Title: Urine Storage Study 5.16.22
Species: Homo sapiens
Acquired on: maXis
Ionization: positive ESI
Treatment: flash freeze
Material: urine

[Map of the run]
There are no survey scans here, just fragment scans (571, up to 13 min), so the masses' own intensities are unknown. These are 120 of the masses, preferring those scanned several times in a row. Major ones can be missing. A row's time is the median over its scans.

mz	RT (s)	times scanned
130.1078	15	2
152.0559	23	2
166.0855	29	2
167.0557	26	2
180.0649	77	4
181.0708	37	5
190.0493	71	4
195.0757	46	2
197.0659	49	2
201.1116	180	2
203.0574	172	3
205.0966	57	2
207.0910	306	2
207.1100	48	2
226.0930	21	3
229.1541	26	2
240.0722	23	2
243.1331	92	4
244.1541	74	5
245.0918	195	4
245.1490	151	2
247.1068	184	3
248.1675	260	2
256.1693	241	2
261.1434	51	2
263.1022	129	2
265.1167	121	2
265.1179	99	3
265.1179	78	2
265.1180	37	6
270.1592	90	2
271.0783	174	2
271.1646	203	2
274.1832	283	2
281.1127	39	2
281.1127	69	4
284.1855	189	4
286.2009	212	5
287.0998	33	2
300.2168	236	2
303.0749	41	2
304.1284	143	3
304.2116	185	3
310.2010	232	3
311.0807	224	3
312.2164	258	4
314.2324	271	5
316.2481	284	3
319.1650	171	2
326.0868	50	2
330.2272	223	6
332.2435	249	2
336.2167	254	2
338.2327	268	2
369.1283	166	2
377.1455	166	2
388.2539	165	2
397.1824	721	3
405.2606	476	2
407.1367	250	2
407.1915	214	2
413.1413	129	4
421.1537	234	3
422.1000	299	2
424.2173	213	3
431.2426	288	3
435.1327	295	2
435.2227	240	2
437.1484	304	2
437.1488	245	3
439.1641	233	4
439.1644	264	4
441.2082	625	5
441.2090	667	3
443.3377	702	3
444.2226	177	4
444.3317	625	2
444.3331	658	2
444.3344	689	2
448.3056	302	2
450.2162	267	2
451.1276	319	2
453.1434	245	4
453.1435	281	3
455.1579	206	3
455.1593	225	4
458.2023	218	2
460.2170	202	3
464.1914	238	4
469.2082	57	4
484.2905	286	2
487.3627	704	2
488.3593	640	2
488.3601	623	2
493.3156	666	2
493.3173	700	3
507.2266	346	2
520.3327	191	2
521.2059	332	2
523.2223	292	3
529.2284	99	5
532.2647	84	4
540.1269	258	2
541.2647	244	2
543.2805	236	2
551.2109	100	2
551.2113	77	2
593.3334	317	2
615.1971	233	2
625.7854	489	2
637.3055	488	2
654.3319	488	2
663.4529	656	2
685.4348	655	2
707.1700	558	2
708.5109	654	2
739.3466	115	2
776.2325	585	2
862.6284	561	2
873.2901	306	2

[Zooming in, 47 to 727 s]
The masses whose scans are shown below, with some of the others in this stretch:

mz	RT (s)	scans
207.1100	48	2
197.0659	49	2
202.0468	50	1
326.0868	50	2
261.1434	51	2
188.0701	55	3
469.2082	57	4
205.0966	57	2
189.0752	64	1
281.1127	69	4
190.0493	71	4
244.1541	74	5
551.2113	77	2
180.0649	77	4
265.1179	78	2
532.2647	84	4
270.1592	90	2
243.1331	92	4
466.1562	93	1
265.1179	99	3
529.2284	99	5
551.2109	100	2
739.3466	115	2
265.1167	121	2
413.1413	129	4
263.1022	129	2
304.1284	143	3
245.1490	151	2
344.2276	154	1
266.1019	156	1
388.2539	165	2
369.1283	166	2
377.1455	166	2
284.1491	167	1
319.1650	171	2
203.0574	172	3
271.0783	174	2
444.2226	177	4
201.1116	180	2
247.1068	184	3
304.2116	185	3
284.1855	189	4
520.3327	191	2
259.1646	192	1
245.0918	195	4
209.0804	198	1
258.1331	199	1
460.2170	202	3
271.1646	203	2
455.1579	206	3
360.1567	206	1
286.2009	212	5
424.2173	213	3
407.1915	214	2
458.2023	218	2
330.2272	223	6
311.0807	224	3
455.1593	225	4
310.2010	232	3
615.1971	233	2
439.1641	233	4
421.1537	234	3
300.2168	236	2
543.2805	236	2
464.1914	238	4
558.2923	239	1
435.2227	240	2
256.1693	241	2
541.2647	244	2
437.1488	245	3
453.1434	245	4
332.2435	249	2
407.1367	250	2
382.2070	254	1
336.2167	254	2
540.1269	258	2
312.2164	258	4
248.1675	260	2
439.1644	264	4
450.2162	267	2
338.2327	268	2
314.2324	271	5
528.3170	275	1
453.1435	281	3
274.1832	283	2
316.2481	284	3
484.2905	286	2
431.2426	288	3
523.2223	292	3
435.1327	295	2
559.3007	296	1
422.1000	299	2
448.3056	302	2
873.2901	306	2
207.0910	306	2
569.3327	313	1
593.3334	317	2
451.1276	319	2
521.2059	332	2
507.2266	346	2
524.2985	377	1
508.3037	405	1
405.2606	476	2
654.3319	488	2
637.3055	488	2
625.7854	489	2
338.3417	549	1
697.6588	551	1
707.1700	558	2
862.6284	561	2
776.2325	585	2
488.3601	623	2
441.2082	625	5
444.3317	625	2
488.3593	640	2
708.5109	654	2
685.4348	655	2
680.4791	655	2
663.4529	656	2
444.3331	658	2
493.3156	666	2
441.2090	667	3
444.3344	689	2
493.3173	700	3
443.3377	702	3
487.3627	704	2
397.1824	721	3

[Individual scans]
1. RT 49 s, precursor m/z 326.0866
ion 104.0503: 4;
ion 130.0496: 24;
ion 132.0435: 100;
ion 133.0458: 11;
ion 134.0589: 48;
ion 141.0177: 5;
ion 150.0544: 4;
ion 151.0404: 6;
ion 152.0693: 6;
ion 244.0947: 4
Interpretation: Ion formula C14H16NO8+; adduct and structure open.
Fragment ions: 130.0496: C5H8NO3+; 132.0435: C8H6NO+; 134.0589: C8H8NO+; 141.0177: C6H5O4+; 152.0693: C8H10NO2+

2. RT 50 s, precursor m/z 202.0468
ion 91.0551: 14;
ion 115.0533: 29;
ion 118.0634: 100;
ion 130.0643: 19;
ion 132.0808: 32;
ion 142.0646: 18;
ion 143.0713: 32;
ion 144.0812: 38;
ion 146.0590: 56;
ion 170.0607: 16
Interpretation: Tentative composition C9H9NNaO3+. Possibly formed in the source.

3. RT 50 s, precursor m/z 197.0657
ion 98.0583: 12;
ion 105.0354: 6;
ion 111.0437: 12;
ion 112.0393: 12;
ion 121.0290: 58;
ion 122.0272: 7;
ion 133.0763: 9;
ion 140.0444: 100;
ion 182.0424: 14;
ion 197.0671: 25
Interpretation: [M+H]+ of C7H8N4O3; best candidate, uncertain: 1,7-dimethyluric acid, Cn1c(=O)[nH]c2[nH]c(=O)n(C)c2c1=O.
Fragment ions: 112.0393: C5H6NO2+ (loss of C2H3N3O); 140.0444: C5H6N3O2+ (loss of C2H3NO); 182.0424: C6H6N4O3+•; 197.0671: C7H9N4O3+ precursor
Chance of each structure for C7H8N4O3 [M+H]+: 1,7-dimethyluric acid, Cn1c(=O)[nH]c2[nH]c(=O)n(C)c2c1=O (60%); 1,3-dimethyluric acid, Cn1c(=O)c2[nH]c(=O)[nH]c2n(C)c1=O (4%); other (36%)

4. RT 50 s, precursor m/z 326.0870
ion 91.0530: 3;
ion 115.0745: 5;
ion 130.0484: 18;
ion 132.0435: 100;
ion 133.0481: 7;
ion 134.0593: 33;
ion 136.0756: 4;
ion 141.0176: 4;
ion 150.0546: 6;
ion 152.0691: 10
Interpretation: Likely formula C14H15NO8 ([M+H]+, ion C14H16NO8+).
Fragment ions: 115.0745: C6H11O2+; 130.0484: C5H8NO3+; 132.0435: C8H6NO+; 134.0593: C8H8NO+; 141.0176: C6H5O4+; 150.0546: C8H8NO2+; 152.0691: C8H10NO2+
Chance of each structure for C14H15NO8 [M+H]+: O=C1Nc2ccccc2C1OC1OC(C(=O)O)C(O)C(O)C1O (in silico) (20%); Dihyroxy-1H-indole glucuronide I, O=C(O)C1OC(Oc2cc3[nH]ccc3cc2O)C(O)C(O)C1O (4%); other (76%)

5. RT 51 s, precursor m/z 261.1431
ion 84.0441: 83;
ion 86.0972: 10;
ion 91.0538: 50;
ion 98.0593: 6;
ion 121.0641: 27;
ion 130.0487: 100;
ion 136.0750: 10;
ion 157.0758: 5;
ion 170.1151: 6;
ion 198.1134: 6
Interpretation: Likely formula C11H20N2O5 ([M+H]+, ion C11H21N2O5+).
Fragment ions: 84.0441: C4H6NO+; 91.0538: C7H7+; 98.0593: C5H8NO+; 121.0641: C8H9O+; 130.0487: C5H8NO3+; 136.0750: C8H10NO+; 157.0758: C10H9N2+

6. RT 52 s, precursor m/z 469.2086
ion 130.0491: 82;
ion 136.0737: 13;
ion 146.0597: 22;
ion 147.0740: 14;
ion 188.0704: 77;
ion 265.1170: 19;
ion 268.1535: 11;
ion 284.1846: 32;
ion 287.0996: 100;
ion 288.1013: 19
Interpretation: Tentative composition C24H29N4O6+. Class: Carboxylic acids and derivatives. A better scan would help confirm this.
Fragment ions: 130.0491: C5H8NO3+; 136.0737: C6H8N4+•; 146.0597: C9H8NO+; 188.0704: C11H10NO2+; 265.1170: C13H17N2O4+; 268.1535: C14H22NO4+; 287.0996: C15H15N2O4+

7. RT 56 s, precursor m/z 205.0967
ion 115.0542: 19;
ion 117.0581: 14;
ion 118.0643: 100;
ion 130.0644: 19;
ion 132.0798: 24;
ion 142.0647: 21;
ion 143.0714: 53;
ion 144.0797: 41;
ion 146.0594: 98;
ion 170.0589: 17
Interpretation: C11H12N2O2, seen as [M+H]+. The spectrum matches Tryptophan, c1cccc2c(CC(N)C(=O)O)c[nH]c12 (MSI level 2).
Fragment ions: 115.0542: C9H7+ (loss of C2H6N2O2); 118.0643: C8H8N+ from *c1c[nH]c2ccccc12; 130.0644: C9H8N+ indolylmethyl (quinolinium); 132.0798: C9H10N+ from *Cc1c[nH]c2ccccc12; 142.0647: C10H8N+ (loss of CH5NO2); 143.0714: C10H9N+•; 144.0797: C10H10N+ (loss of CH3NO2); 146.0594: C9H8NO+ (loss of C2H5NO); 170.0589: C11H8NO+ (loss of H2O + NH3)

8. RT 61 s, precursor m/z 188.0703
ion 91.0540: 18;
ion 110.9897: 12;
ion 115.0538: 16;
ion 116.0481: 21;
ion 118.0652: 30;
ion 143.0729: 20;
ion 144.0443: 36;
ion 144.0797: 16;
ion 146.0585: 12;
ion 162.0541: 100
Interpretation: Comes out with scan 7, and the two masses fit one molecule, C11H12N2O2, as [M+H]+ there and [M+H-NH3]+ here. That would make the ion C11H10NO2+.
Fragment ions: 91.0540: C7H7+ (loss of C4H3NO2); 115.0538: C9H7+ (loss of C2H3NO2); 116.0481: C8H6N+ (loss of C3H4O2); 118.0652: C8H8N+ (loss of C3H2O2); 143.0729: C10H9N+•; 144.0443: C9H6NO+ (loss of C2H4O); 144.0797: C10H10N+ (loss of CO2); 146.0585: C9H8NO+ (loss of C2H2O); 162.0541: C9H8NO2+ (loss of C2H2)

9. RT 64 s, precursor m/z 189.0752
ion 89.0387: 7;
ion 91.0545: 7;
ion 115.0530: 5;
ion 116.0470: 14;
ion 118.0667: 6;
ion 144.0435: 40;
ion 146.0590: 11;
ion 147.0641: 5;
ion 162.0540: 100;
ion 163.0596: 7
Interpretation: Tentative composition C8H13O5+. Another ion of the same compound would help confirm this. Much of the strong signal is not assigned to this ion.

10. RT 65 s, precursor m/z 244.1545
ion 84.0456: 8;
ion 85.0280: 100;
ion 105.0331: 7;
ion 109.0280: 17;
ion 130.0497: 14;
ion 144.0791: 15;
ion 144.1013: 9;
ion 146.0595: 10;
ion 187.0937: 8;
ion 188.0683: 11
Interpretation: Level 3: CAR 5:1 | C12H21NO4 | [M+H]+.
Fragment ions: 85.0280: C4H5O2+; 105.0331: C7H5O+; 109.0280: C6H5O2+; 130.0497: C5H8NO3+; 144.0791: C10H10N+; 144.1013: C7H14NO2+; 146.0595: C9H8NO+

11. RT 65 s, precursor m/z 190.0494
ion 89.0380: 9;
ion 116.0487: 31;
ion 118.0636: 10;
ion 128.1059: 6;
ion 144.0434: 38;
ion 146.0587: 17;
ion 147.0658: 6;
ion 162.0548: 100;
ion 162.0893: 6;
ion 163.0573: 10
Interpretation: Formula C10H7NO3, ion [M+H]+. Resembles Kynurenic acid (O=C(O)c1cc(=O)c2ccccc2[nH]1) but not peak for peak; possibly an isomer. The spectrum does not separate it from 1-oxo-1,2-dihydroisoquinoline-3-carboxylic acid (O=C(O)c1cc2ccccc2c(=O)[nH]1).
Fragment ions: 89.0380: C7H5+; 116.0487: C8H6N+ (loss of C2H2O3); 144.0434: C9H6NO+ (loss of CH2O2); 162.0548: C9H8NO2+ (loss of CO)

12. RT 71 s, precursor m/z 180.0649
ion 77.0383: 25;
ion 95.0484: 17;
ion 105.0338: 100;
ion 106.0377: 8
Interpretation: Ion formula C9H10NO3+; adduct and structure open.
Fragment ions: 77.0383: C6H5+; 95.0484: C6H7O+ (loss of C3H3NO2); 105.0338: C7H5O+ (loss of C2H5NO2)

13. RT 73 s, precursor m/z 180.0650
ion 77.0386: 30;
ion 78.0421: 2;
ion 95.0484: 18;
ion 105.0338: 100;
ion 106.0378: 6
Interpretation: Ion formula C9H10NO3+; adduct and structure open. Class: Benzene and substituted derivatives.
Fragment ions: 77.0386: C6H5+; 95.0484: C6H7O+ (loss of C3H3NO2); 105.0338: C7H5O+ (loss of C2H5NO2)

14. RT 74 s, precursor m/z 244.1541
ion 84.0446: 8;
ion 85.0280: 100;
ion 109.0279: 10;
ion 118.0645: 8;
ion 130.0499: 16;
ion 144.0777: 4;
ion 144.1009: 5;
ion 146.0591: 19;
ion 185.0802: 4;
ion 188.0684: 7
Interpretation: CAR 5:1, C12H21NO4, [M+H]+; acylcarnitine by its class-specific fragments. Double-bond position and branching are not determined.
Fragment ions: 84.0446: C4H6NO+; 85.0280: C4H5O2+; 109.0279: C6H5O2+; 118.0645: C8H8N+; 130.0499: C5H8NO3+; 144.1009: C7H14NO2+; 146.0591: C9H8NO+; 185.0802: C9H13O4+ (loss of C3H9N)

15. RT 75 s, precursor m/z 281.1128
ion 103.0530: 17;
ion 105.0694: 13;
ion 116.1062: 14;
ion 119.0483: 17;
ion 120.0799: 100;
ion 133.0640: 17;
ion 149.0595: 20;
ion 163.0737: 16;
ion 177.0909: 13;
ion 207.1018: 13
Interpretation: Likely formula C13H16N2O5 ([M+H]+, ion C13H17N2O5+).
Fragment ions: 103.0530: C8H7+; 105.0694: C8H9+; 119.0483: C8H7O+; 120.0799: C8H10N+; 133.0640: C9H9O+; 149.0595: C9H9O2+; 163.0737: C10H11O2+; 177.0909: C11H13O2+; 207.1018: C12H15O3+ (loss of CH2N2O2)
Chance of each structure for C13H16N2O5 [M+H]+: H-phe-asp-oh, NC(Cc1ccccc1)C(=O)NC(CC(=O)O)C(=O)O (12%); beta-aspartyl-phenylalanine, NC(CC(=O)NC(Cc1ccccc1)C(=O)O)C(=O)O (12%); Asp-Phe, NC(CC(=O)O)C(=O)NC(Cc1ccccc1)C(=O)O (12%); O=C(O)NCCC(=O)NC(Cc1ccccc1)C(=O)O (in silico) (4%); other (60%)

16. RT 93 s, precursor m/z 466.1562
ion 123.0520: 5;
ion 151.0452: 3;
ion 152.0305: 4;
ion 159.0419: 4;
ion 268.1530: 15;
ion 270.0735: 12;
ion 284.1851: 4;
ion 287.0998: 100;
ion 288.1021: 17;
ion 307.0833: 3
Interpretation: No confident match or formula.

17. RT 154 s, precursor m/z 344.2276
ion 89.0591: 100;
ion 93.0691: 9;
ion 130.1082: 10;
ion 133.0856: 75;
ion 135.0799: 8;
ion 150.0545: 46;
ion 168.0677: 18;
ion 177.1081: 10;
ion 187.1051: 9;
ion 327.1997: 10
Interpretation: Ion formula C14H34NO8+; adduct and structure open.
Fragment ions: 89.0591: C4H9O2+; 93.0691: C7H9+; 133.0856: C6H13O3+; 135.0799: C9H11O+; 150.0545: C8H8NO2+; 327.1997: C14H31O8+ (loss of NH3)

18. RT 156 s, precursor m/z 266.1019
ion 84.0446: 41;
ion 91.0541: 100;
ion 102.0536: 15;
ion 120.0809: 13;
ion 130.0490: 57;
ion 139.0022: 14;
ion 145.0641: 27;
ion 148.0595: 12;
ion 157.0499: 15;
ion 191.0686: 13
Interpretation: Likely formula C13H15NO5 ([M+H]+, ion C13H16NO5+). Class: Carboxylic acids and derivatives.
Fragment ions: 84.0446: C4H6NO+; 91.0541: C7H7+; 102.0536: C4H8NO2+; 120.0809: C8H10N+; 130.0490: C5H8NO3+; 145.0641: C10H9O+; 148.0595: C5H10NO4+; 191.0686: C11H11O3+ (loss of C2H5NO2)
Chance of each structure for C13H15NO5 [M+H]+: N-Phenylacetylglutamic acid, O=C(O)CCC(NC(=O)Cc1ccccc1)C(=O)O (33%); other (67%)

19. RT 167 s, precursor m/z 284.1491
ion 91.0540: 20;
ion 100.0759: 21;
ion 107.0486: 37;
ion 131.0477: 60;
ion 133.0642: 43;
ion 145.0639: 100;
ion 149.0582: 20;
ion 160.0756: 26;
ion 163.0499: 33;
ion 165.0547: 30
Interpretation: Likely formula C14H21NO5 ([M+H]+, ion C14H22NO5+).
Fragment ions: 91.0540: C7H7+; 100.0759: C5H10NO+; 107.0486: C7H7O+; 131.0477: C9H7O+; 133.0642: C9H9O+; 145.0639: C10H9O+; 149.0582: C9H9O2+; 165.0547: C9H9O3+
Chance of each structure for C14H21NO5 [M+H]+: CC(C)N(O)CC(O)COc1ccc(CC(=O)O)cc1 (in silico) (14%); other (86%)

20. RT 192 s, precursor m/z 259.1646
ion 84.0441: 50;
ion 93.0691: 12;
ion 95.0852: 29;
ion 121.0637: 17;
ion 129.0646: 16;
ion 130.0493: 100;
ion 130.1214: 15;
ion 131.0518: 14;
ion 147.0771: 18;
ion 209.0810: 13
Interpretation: Likely formula C12H22N2O4 ([M+H]+, ion C12H23N2O4+).
Fragment ions: 84.0441: C4H6NO+; 93.0691: C7H9+; 95.0852: C7H11+; 121.0637: C8H9O+; 129.0646: C5H9N2O2+; 130.0493: C5H8NO3+; 130.1214: C7H16NO+
Chance of each structure for C12H22N2O4 [M+H]+: Gln-C7:0, CCCCCCC(=O)NC(CCC(N)=O)C(=O)O (19%); 4-methylhexanoylglutamine, CCC(C)CCC(=O)NC(CCC(N)=O)C(=O)O (10%); CC(C)CCCC(=O)NC(CCC(N)=O)C(=O)O (in silico) (6%); other (65%)

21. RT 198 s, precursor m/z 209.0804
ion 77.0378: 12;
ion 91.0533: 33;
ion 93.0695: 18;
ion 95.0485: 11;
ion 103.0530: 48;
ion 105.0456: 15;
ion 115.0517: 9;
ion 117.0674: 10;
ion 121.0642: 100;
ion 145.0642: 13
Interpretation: Likely formula C11H12O4 ([M+H]+, ion C11H13O4+).
Fragment ions: 77.0378: C6H5+; 91.0533: C7H7+; 93.0695: C7H9+; 95.0485: C6H7O+; 103.0530: C8H7+; 121.0642: C8H9O+ (loss of C3H4O3); 145.0642: C10H9O+ (loss of CH2O2 + H2O)

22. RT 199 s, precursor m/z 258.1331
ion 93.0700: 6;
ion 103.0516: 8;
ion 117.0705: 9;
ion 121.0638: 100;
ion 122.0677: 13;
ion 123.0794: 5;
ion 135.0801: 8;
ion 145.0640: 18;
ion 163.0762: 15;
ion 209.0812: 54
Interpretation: Small ions: 135.0801 C9H11O+, 93.0700 C7H9+.

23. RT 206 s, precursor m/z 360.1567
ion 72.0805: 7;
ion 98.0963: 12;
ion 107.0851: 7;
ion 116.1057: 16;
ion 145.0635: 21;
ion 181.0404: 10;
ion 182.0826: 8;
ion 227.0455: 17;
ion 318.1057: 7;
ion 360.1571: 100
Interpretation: Small ions: 107.0851 C8H11+, 98.0963 C6H12N+, 72.0805 C4H10N+.

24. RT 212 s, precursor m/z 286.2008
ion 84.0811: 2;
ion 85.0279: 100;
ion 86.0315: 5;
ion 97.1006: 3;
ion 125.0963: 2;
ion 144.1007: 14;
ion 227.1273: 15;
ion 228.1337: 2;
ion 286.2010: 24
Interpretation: Ion formula C15H28NO4+; adduct and structure open. Class: Fatty Acyls.
Fragment ions: 85.0279: C4H5O2+; 144.1007: C7H14NO2+; 227.1273: C12H19O4+ (loss of C3H9N); 286.2010: C15H28NO4+ precursor

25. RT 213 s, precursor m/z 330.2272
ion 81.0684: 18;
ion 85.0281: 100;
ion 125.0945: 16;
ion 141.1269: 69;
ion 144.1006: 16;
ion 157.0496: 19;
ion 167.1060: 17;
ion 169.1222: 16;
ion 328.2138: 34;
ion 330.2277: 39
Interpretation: acylcarnitine; CAR 10:1;O; C17H31NO5; [M+H]+.
Fragment ions: 85.0281: C4H5O2+; 141.1269: C9H17O+; 144.1006: C7H14NO2+; 157.0496: C7H9O4+; 167.1060: C10H15O2+; 169.1222: C10H17O2+; 330.2277: C17H32NO5+ precursor

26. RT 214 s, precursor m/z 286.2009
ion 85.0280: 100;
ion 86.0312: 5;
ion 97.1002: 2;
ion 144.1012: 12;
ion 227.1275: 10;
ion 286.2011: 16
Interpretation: Level 3: CAR 8:1 | C15H27NO4 | [M+H]+.
Fragment ions: 85.0280: C4H5O2+; 144.1012: C7H14NO2+; 227.1275: C12H19O4+ (loss of C3H9N); 286.2011: C15H28NO4+ precursor

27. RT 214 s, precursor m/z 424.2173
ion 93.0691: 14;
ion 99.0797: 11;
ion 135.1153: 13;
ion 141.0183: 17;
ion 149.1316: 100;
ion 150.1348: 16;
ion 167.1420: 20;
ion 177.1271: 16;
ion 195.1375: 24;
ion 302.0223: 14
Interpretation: Likely formula C18H30O10 ([M+NH4]+, ion C18H34NO10+).
Fragment ions: 93.0691: C7H9+; 99.0797: C6H11O+; 135.1153: C10H15+; 141.0183: C6H5O4+; 149.1316: C11H17+; 167.1420: C11H19O+; 177.1271: C12H17O+; 195.1375: C12H19O2+

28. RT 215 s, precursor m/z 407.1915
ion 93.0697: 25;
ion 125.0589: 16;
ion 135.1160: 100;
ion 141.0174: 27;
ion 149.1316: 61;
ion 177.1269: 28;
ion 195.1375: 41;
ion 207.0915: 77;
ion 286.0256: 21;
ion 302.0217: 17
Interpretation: Comes out with scan 27, and the two masses fit one molecule, C18H30O10, as [M+NH4]+ there and [M+H]+ here. So this ion is probably C18H31O10+.
Fragment ions: 93.0697: C7H9+; 125.0589: C7H9O2+; 135.1160: C10H15+; 141.0174: C6H5O4+; 149.1316: C11H17+; 177.1269: C12H17O+; 195.1375: C12H19O2+

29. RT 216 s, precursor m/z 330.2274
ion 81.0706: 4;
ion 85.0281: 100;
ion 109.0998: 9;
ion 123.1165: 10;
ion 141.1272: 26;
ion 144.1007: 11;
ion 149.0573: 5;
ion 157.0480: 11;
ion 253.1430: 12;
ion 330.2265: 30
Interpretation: CAR 10:1;O, C17H31NO5, [M+H]+; acylcarnitine by its class-specific fragments.
Fragment ions: 85.0281: C4H5O2+; 109.0998: C8H13+; 123.1165: C9H15+; 141.1272: C9H17O+; 144.1007: C7H14NO2+; 157.0480: C7H9O4+; 253.1430: C14H21O4+; 330.2265: C17H32NO5+ precursor

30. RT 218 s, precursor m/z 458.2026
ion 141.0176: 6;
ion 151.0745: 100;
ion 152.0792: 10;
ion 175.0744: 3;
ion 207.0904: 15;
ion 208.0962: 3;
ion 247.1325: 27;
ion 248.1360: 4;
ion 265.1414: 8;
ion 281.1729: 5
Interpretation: Likely formula C21H28O10 ([M+NH4]+, ion C21H32NO10+).
Fragment ions: 141.0176: C6H5O4+; 151.0745: C9H11O2+; 247.1325: C15H19O3+; 265.1414: C15H21O4+; 281.1729: C16H25O4+
Chance of each structure for C21H28O10 [M+NH4]+: gamma-CEHC glucuronide, Cc1c(OC2OC(C(=O)O)C(O)C(O)C2O)cc2c(c1C)OC(C)(CCC(=O)O)CC2 (45%); other (55%)

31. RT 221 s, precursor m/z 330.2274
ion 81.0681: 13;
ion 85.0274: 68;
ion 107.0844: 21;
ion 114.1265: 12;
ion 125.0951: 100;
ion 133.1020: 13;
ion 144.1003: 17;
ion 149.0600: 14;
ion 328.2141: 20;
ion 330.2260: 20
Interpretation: Level 3: CAR 10:1;O | C17H31NO5 | [M+H]+.
Fragment ions: 85.0274: C4H5O2+; 107.0844: C8H11+; 114.1265: C7H16N+; 125.0951: C8H13O+; 144.1003: C7H14NO2+; 330.2260: C17H32NO5+ precursor

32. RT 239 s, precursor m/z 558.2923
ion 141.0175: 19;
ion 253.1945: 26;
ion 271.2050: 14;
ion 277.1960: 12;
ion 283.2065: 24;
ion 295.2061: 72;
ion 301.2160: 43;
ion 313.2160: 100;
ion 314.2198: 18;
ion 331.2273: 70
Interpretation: Ion formula C27H44NO11+; adduct and structure open. Class: Steroids and steroid derivatives.
Fragment ions: 141.0175: C6H5O4+; 253.1945: C19H25+; 271.2050: C19H27O+; 295.2061: C21H27O+; 301.2160: C20H29O2+; 313.2160: C21H29O2+; 331.2273: C24H29N+•

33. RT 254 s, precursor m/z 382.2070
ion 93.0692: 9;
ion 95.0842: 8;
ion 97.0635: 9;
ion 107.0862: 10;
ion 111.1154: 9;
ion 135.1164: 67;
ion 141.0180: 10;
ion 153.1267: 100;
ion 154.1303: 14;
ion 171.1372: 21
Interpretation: Likely formula C16H28O9 ([M+NH4]+, ion C16H32NO9+).
Fragment ions: 93.0692: C7H9+; 95.0842: C7H11+; 97.0635: C6H9O+; 111.1154: C8H15+; 135.1164: C10H15+; 141.0180: C6H5O4+; 153.1267: C10H17O+; 171.1372: C10H19O2+

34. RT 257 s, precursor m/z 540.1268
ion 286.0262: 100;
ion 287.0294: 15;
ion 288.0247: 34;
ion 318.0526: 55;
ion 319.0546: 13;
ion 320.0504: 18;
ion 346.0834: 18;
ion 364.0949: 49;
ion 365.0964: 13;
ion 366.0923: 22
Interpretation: Likely formula C24H26ClNO11 ([M+H]+, ion C24H27ClNO11+).
Fragment ions: 288.0247: C11H11ClNO6+; 318.0526: C16H13ClNO4+; 320.0504: C12H15ClNO7+; 346.0834: C18H17ClNO4+; 364.0949: C18H19ClNO5+; 366.0923: C14H21ClNO8+
Chance of each structure for C24H26ClNO11 [M+H]+: CCOC(=O)c1c(COC2OC(C(=O)O)C(O)C(O)C2O)nc(C)c(C(=O)OC)c1-c1ccccc1Cl (in silico) (17%); other (83%)

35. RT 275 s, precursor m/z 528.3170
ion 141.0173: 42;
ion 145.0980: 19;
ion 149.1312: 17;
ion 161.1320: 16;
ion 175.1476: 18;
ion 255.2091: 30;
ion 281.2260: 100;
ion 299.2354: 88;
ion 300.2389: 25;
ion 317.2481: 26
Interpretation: Likely formula C27H42O9 ([M+NH4]+, ion C27H46NO9+).
Fragment ions: 141.0173: C6H5O4+; 149.1312: C11H17+; 161.1320: C12H17+; 175.1476: C13H19+; 255.2091: C19H27+; 281.2260: C21H29+; 299.2354: C21H31O+

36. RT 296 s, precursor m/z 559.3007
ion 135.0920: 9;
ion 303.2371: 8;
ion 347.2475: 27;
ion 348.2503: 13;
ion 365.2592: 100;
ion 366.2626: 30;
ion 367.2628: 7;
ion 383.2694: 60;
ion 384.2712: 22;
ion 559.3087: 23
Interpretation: Tentative composition C30H43N2O8+.
Fragment ions: 135.0920: C8H11N2+; 347.2475: C24H31N2+; 365.2592: C24H33N2O+; 383.2694: C24H35N2O2+

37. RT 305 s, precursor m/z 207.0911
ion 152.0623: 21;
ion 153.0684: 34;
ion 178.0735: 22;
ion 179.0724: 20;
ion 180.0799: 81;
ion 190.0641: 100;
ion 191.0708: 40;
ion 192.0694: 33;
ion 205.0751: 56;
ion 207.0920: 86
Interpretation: Likely formula C14H10N2 ([M+H]+, ion C14H11N2+).
Fragment ions: 152.0623: C12H8+•; 153.0684: C12H9+ (loss of C2H2N2); 179.0724: C13H9N+•; 180.0799: C13H10N+ (loss of HCN); 190.0641: C14H8N+ (loss of NH3); 207.0920: C14H11N2+ precursor
Chance of each structure for C14H10N2 [M+H]+: Phenanthrene-9,10-diimine, N=C1C(=N)c2ccccc2-c2ccccc21 (8%); C1=c2cccc3c2=C(NN1)c1ccccc1-3 (5%); phenanthrene-1,2-diimine, N=C1C=Cc2c(ccc3ccccc23)C1=N (3%); other (84%)

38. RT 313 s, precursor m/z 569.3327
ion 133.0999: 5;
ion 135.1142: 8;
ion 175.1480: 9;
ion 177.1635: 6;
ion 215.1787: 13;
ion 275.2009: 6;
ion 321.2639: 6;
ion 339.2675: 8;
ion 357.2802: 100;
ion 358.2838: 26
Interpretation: Level 2: C30H48O10 | [M+H]+ | CC(CCC(=O)O)C1CCC2C3CCC4CC(OC5OC(C(=O)O)C(O)C(O)C5O)CCC4(C)C3CC(O)C12C A positional isomer or stereoisomer could give the same spectrum.
Fragment ions: 133.0999: C10H13+; 175.1480: C13H19+; 177.1635: C13H21+; 215.1787: C16H23+; 275.2009: C18H27O2+; 339.2675: C24H35O+

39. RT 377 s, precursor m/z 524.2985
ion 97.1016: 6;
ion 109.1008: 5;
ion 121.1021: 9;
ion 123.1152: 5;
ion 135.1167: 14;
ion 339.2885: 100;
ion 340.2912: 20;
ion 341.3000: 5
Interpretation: Ion formula C24H47NO9P+; adduct and structure open. Class: Glycerophospholipids.
Fragment ions: 97.1016: C7H13+; 109.1008: C8H13+; 135.1167: C10H15+; 339.2885: C21H39O3+

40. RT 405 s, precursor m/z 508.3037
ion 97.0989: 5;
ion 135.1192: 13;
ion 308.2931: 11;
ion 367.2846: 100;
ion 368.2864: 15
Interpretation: Likely formula C24H46NO8P ([M+H]+, ion C24H47NO8P+).
Fragment ions: 308.2931: C20H38NO+; 367.2846: C22H39O4+
Chance of each structure for C24H46NO8P [M+H]+: CCCCCCCCC=CCCCCCCCC(=O)OCC(COP(=O)(O)OCCN)OC=O (in silico) (7%); CCCCCCCCC=CCCCCCCCC(=O)OC(COC=O)COP(=O)(O)OCCN (in silico) (4%); other (89%)

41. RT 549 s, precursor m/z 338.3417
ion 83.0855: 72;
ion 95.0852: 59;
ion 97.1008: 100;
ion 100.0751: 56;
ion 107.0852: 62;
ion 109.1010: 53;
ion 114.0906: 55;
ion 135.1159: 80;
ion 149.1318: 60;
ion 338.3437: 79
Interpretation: [M+H]+ of FA 22:1 amide, C22H43NO; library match, given at the level the spectrum supports.
Fragment ions: 83.0855: C6H11+; 95.0852: C7H11+; 97.1008: C7H13+; 100.0751: C5H10NO+; 107.0852: C8H11+; 109.1010: C8H13+; 114.0906: C6H12NO+; 135.1159: C10H15+; 149.1318: C11H17+; 338.3437: C22H44NO+ precursor

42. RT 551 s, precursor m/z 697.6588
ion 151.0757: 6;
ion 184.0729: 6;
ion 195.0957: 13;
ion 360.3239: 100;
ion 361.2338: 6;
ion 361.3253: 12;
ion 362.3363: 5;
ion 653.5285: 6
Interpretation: Appears at about the same time as scan 41, and together they fit one molecule, C22H43NO, as [M+H]+ there and [2M+Na]+ here. So this ion is probably C44H86N2NaO2+.
Fragment ions: 362.3363: C22H45NNaO+

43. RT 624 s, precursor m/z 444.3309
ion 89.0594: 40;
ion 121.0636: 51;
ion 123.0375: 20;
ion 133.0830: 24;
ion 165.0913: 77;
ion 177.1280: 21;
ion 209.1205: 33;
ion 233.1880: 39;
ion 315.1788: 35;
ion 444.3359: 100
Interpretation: Ion formula C24H46NO6+; adduct and structure open. A better scan would help confirm this.

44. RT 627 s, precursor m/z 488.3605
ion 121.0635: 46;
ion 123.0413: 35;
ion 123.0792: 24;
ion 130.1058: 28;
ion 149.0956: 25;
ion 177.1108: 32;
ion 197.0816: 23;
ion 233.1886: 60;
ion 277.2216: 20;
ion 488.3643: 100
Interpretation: Tentative composition C26H50NO7+. A better scan would help confirm this.
Fragment ions: 121.0635: C8H9O+; 123.0792: C8H11O+; 149.0956: C10H13O+; 197.0816: C13H11NO+•; 233.1886: C16H25O+

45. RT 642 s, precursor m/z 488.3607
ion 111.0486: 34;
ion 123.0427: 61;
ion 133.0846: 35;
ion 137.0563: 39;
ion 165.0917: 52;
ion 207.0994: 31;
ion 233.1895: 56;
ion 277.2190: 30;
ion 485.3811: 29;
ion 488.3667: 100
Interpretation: Tentative composition C26H50NO7+. A better scan would help confirm this.

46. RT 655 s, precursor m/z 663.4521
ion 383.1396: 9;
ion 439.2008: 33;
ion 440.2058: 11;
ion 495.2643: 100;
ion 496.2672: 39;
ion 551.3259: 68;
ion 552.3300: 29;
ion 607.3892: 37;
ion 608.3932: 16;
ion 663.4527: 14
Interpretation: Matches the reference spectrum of Tris(2,4-di-tert-butylphenyl)phosphate. Formula C42H63O4P, ion [M+H]+, structure CC(C)(C)c1ccc(OP(=O)(Oc2ccc(C(C)(C)C)cc2C(C)(C)C)Oc2ccc(C(C)(C)C)cc2C(C)(C)C)c(C(C)(C)C)c1.
Fragment ions: 383.1396: C22H24O4P+; 439.2008: C26H32O4P+; 495.2643: C30H40O4P+; 551.3259: C34H48O4P+; 607.3892: C38H56O4P+ (loss of C4H8); 663.4527: C42H64O4P+ precursor

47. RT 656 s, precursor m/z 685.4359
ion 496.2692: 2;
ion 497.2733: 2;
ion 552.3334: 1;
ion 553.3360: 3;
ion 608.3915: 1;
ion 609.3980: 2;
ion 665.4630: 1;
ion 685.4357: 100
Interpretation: Appears at about the same time as scan 46, and together they fit one molecule, C42H63O4P, as [M+H]+ there and [M+Na]+ here. [M+Na]+ of C42H63O4P, probably Tris(2,4-di-tert-butylphenyl)phosphate, CC(C)(C)c1ccc(OP(=O)(Oc2ccc(C(C)(C)C)cc2C(C)(C)C)Oc2ccc(C(C)(C)C)cc2C(C)(C)C)c(C(C)(C)C)c1. Class: Organic phosphoric acids and derivatives. Another ion of the same compound would help confirm this.
Fragment ions: 553.3360: C32H51NaO4P+; 608.3915: C36H58NaO4P+•; 609.3980: C36H59NaO4P+ (loss of C6H4); 685.4357: C42H63NaO4P+ precursor

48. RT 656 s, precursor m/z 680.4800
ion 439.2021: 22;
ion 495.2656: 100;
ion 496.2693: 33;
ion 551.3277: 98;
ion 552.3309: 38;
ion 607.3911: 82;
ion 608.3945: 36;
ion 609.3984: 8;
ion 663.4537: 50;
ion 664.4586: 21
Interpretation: Comes out with scan 46, and the two masses fit one molecule, C42H63O4P, as [M+H]+ there and [M+NH4]+ here. [M+NH4]+ of C42H63O4P, probably Tris(2,4-di-tert-butylphenyl)phosphate, CC(C)(C)c1ccc(OP(=O)(Oc2ccc(C(C)(C)C)cc2C(C)(C)C)Oc2ccc(C(C)(C)C)cc2C(C)(C)C)c(C(C)(C)C)c1.
Fragment ions: 439.2021: C26H32O4P+; 495.2656: C30H40O4P+; 551.3277: C34H48O4P+; 607.3911: C38H56O4P+ (loss of C4H11N); 663.4537: C42H64O4P+ (loss of NH3)
Chance of each structure for C42H63O4P [M+NH4]+: Tris(2,4-di-tert-butylphenyl)phosphate, CC(C)(C)c1ccc(OP(=O)(Oc2ccc(C(C)(C)C)cc2C(C)(C)C)Oc2ccc(C(C)(C)C)cc2C(C)(C)C)c(C(C)(C)C)c1 (80%); other (20%)

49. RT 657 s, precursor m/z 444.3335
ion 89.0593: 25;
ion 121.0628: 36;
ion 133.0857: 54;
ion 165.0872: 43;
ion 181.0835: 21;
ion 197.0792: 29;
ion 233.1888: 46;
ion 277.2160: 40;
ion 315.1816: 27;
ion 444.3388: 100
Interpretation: Ion formula C24H46NO6+; adduct and structure open. A better scan would help confirm this.

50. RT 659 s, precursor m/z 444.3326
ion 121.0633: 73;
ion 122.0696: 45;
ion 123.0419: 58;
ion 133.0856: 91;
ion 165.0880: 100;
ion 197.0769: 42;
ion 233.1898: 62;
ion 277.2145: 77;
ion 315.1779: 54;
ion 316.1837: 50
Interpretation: Likely formula C24H42O6 ([M+NH4]+, ion C24H46NO6+).

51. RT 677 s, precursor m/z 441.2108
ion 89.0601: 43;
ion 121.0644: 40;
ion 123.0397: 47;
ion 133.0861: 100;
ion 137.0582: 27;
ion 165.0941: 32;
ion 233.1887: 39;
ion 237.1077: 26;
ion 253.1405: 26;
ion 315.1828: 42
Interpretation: Tentative composition C20H34NaO9+. A better scan would help confirm this.
Fragment ions: 89.0601: C4H9O2+; 121.0644: C8H9O+; 133.0861: C6H13O3+; 137.0582: C8H9O2+; 233.1887: C16H25O+; 237.1077: C11H18NaO4+; 253.1405: C12H22NaO4+

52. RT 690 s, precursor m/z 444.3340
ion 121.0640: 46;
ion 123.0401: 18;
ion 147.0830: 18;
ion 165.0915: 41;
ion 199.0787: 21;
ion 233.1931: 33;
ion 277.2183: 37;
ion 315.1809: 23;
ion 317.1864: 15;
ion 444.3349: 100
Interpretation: Ion formula C24H46NO6+; adduct and structure open. A better scan would help confirm this.

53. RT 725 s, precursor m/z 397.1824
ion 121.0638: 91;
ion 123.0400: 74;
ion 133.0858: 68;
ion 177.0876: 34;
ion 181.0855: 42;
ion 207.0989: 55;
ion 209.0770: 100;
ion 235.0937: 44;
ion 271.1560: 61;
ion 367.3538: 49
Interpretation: Likely formula C18H30O8 ([M+Na]+, ion C18H30NaO8+). A better scan would help confirm this.
Fragment ions: 121.0638: C8H9O+; 133.0858: C6H13O3+; 177.0876: C9H14NaO2+; 181.0855: C10H13O3+; 207.0989: C10H16NaO3+; 209.0770: C9H14NaO4+; 235.0937: C11H16NaO4+

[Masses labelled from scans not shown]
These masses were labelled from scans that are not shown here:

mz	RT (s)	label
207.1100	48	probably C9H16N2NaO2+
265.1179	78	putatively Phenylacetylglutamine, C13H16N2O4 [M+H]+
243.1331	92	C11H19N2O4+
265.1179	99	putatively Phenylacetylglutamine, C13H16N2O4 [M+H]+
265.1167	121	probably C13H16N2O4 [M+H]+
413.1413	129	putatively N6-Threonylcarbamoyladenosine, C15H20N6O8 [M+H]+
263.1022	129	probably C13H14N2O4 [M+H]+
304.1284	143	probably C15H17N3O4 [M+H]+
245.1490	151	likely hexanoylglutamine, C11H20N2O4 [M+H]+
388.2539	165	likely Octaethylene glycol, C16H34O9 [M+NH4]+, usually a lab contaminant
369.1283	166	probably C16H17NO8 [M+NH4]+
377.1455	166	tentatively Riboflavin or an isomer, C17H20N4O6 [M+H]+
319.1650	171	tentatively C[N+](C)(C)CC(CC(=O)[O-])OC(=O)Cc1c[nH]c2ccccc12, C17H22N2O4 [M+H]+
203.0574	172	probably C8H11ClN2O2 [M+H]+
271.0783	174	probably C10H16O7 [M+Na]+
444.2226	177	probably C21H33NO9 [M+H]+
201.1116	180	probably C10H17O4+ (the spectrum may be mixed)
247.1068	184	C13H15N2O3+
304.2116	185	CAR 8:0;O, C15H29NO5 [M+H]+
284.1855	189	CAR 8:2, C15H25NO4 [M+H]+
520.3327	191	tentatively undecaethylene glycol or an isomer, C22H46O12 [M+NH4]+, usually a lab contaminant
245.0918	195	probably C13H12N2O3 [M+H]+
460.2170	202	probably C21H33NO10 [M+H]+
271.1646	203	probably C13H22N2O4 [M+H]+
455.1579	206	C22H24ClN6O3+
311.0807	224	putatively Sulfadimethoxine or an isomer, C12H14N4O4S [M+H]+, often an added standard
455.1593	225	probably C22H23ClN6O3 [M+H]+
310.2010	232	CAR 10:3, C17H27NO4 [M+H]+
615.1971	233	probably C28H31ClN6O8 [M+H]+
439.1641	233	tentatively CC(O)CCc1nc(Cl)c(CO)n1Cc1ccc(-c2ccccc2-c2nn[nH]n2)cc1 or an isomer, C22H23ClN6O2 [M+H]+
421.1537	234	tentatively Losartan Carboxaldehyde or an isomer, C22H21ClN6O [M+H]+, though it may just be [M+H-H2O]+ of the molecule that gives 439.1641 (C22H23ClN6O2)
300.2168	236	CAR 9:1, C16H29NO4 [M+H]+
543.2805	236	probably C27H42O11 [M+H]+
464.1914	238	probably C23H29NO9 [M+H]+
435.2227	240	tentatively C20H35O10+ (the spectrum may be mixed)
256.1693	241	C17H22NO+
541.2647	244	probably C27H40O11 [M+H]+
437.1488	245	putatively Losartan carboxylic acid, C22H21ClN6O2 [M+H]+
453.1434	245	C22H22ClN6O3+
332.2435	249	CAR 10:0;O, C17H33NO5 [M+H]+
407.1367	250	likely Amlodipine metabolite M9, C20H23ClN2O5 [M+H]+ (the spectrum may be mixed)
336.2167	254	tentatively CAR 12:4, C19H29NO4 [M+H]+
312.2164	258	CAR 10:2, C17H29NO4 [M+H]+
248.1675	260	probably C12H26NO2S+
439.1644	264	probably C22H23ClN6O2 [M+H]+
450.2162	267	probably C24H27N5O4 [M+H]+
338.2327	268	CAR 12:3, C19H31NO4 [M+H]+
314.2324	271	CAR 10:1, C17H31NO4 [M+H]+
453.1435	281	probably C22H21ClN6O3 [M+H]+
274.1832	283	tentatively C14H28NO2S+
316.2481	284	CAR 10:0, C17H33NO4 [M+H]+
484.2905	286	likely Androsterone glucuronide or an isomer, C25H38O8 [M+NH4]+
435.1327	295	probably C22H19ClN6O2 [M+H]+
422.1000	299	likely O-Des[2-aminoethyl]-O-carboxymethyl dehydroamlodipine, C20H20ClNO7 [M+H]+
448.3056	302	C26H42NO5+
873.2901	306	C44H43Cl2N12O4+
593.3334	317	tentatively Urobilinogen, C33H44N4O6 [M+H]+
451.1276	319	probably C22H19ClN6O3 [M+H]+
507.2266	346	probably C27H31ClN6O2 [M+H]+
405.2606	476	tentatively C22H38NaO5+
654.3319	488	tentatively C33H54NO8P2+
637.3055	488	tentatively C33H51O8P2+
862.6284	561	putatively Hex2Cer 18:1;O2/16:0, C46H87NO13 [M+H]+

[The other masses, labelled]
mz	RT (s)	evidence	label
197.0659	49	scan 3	tentatively 1,7-dimethyluric acid, C7H8N4O3 [M+H]+
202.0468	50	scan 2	tentatively C9H9NNaO3+
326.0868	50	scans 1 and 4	probably C14H15NO8 [M+H]+
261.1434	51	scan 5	probably C11H20N2O5 [M+H]+
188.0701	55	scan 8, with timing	probably [M+H-NH3]+ of the molecule that gives 205.0966 (putatively Tryptophan)
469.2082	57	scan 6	tentatively C24H29N4O6+
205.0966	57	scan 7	putatively Tryptophan, C11H12N2O2 [M+H]+
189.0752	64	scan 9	tentatively C8H13O5+ (the spectrum may be mixed)
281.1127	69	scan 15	probably C13H16N2O5 [M+H]+
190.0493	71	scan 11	tentatively Kynurenic acid or an isomer, C10H7NO3 [M+H]+
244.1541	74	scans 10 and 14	CAR 5:1, C12H21NO4 [M+H]+
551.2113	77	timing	probably [2M+Na]+ of the molecule that gives 265.1179 (putatively Phenylacetylglutamine)
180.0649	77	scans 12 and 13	C9H10NO3+
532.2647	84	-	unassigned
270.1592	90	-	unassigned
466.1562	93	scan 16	unassigned
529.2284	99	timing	probably [2M+H]+ of the molecule that gives 265.1179 (putatively Phenylacetylglutamine)
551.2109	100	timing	probably [2M+Na]+ of the molecule that gives 265.1179 (putatively Phenylacetylglutamine)
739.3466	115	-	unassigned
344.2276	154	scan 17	C14H34NO8+
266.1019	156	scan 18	probably C13H15NO5 [M+H]+
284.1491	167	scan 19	probably C14H21NO5 [M+H]+
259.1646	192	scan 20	probably C12H22N2O4 [M+H]+
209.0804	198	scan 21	probably C11H12O4 [M+H]+
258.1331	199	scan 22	unassigned
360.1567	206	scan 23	unassigned
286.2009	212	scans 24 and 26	CAR 8:1, C15H27NO4 [M+H]+
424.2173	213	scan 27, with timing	probably [M+NH4]+ of the molecule that gives 407.1915 (C18H30O10)
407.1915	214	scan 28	probably C18H30O10 [M+H]+
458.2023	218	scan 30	probably C21H28O10 [M+NH4]+
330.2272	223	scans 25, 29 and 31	CAR 10:1;O, C17H31NO5 [M+H]+
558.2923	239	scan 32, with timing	probably [M+NH4]+ of the molecule that gives 541.2647 (C27H40O11)
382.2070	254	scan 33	probably C16H28O9 [M+NH4]+
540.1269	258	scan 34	probably C24H26ClNO11 [M+H]+
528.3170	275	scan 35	probably C27H42O9 [M+NH4]+
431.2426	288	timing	probably [M+H-2H2O]+ of the molecule that gives 484.2905 (likely Androsterone glucuronide or an isomer)
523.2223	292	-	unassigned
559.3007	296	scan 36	tentatively C30H43N2O8+
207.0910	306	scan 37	probably C14H10N2 [M+H]+
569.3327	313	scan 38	putatively CC(CCC(=O)O)C1CCC2C3CCC4CC(OC5OC(C(=O)O)C(O)C(O)C5O)CCC4(C)C3CC(O)C12C or an isomer, C30H48O10 [M+H]+
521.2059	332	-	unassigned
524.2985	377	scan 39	C24H47NO9P+
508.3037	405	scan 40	probably C24H46NO8P [M+H]+
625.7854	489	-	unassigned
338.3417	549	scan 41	putatively FA 22:1 amide, C22H43NO [M+H]+, usually a lab contaminant
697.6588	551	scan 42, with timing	probably [2M+Na]+ of the molecule that gives 338.3417 (putatively FA 22:1 amide), usually a lab contaminant
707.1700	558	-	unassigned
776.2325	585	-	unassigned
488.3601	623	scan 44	tentatively C26H50NO7+
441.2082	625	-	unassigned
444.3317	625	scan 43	probably C24H46NO6+
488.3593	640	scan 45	tentatively C26H50NO7+
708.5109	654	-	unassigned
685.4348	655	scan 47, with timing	probably [M+Na]+ of the molecule that gives 663.4529 (putatively Tris(2,4-di-tert-butylphenyl)phosphate), usually a lab contaminant
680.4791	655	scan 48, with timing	probably [M+NH4]+ of the molecule that gives 663.4529 (putatively Tris(2,4-di-tert-butylphenyl)phosphate), usually a lab contaminant
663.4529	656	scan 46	putatively Tris(2,4-di-tert-butylphenyl)phosphate, C42H63O4P [M+H]+, usually a lab contaminant
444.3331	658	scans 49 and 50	probably C24H42O6 [M+NH4]+
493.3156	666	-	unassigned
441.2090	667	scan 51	tentatively C20H34NaO9+
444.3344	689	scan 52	probably C24H46NO6+
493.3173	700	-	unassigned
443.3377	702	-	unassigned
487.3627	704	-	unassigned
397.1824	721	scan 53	probably C18H30O8 [M+Na]+

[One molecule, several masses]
- At 57 s, 2 masses probably come from one molecule, putatively Tryptophan (C11H12N2O2): 205.0966 [M+H]+ and 188.0701 [M+H-NH3]+.
- At 78 s, 2 masses probably come from one molecule, putatively Phenylacetylglutamine (C13H16N2O4): 265.1179 [M+H]+ and 551.2113 [2M+Na]+.
- At 99 s, 3 masses probably come from one molecule, putatively Phenylacetylglutamine (C13H16N2O4): 265.1179 [M+H]+, 529.2284 [2M+H]+ and 551.2109 [2M+Na]+.
- At 214 s, 2 masses probably come from one molecule, C18H30O10: 407.1915 [M+H]+ and 424.2173 [M+NH4]+.
- At 244 s, 2 masses probably come from one molecule, C27H40O11: 541.2647 [M+H]+ and 558.2923 [M+NH4]+.
- At 286 s, 2 masses probably come from one molecule, likely Androsterone glucuronide or an isomer (C25H38O8): 484.2905 [M+NH4]+ and 431.2426 [M+H-2H2O]+.
- At 549 s, 2 masses probably come from one molecule, putatively FA 22:1 amide (C22H43NO), usually a lab contaminant: 338.3417 [M+H]+ and 697.6588 [2M+Na]+.
- At 656 s, 3 masses probably come from one molecule, putatively Tris(2,4-di-tert-butylphenyl)phosphate (C42H63O4P), usually a lab contaminant: 663.4529 [M+H]+, 685.4348 [M+Na]+ and 680.4791 [M+NH4]+.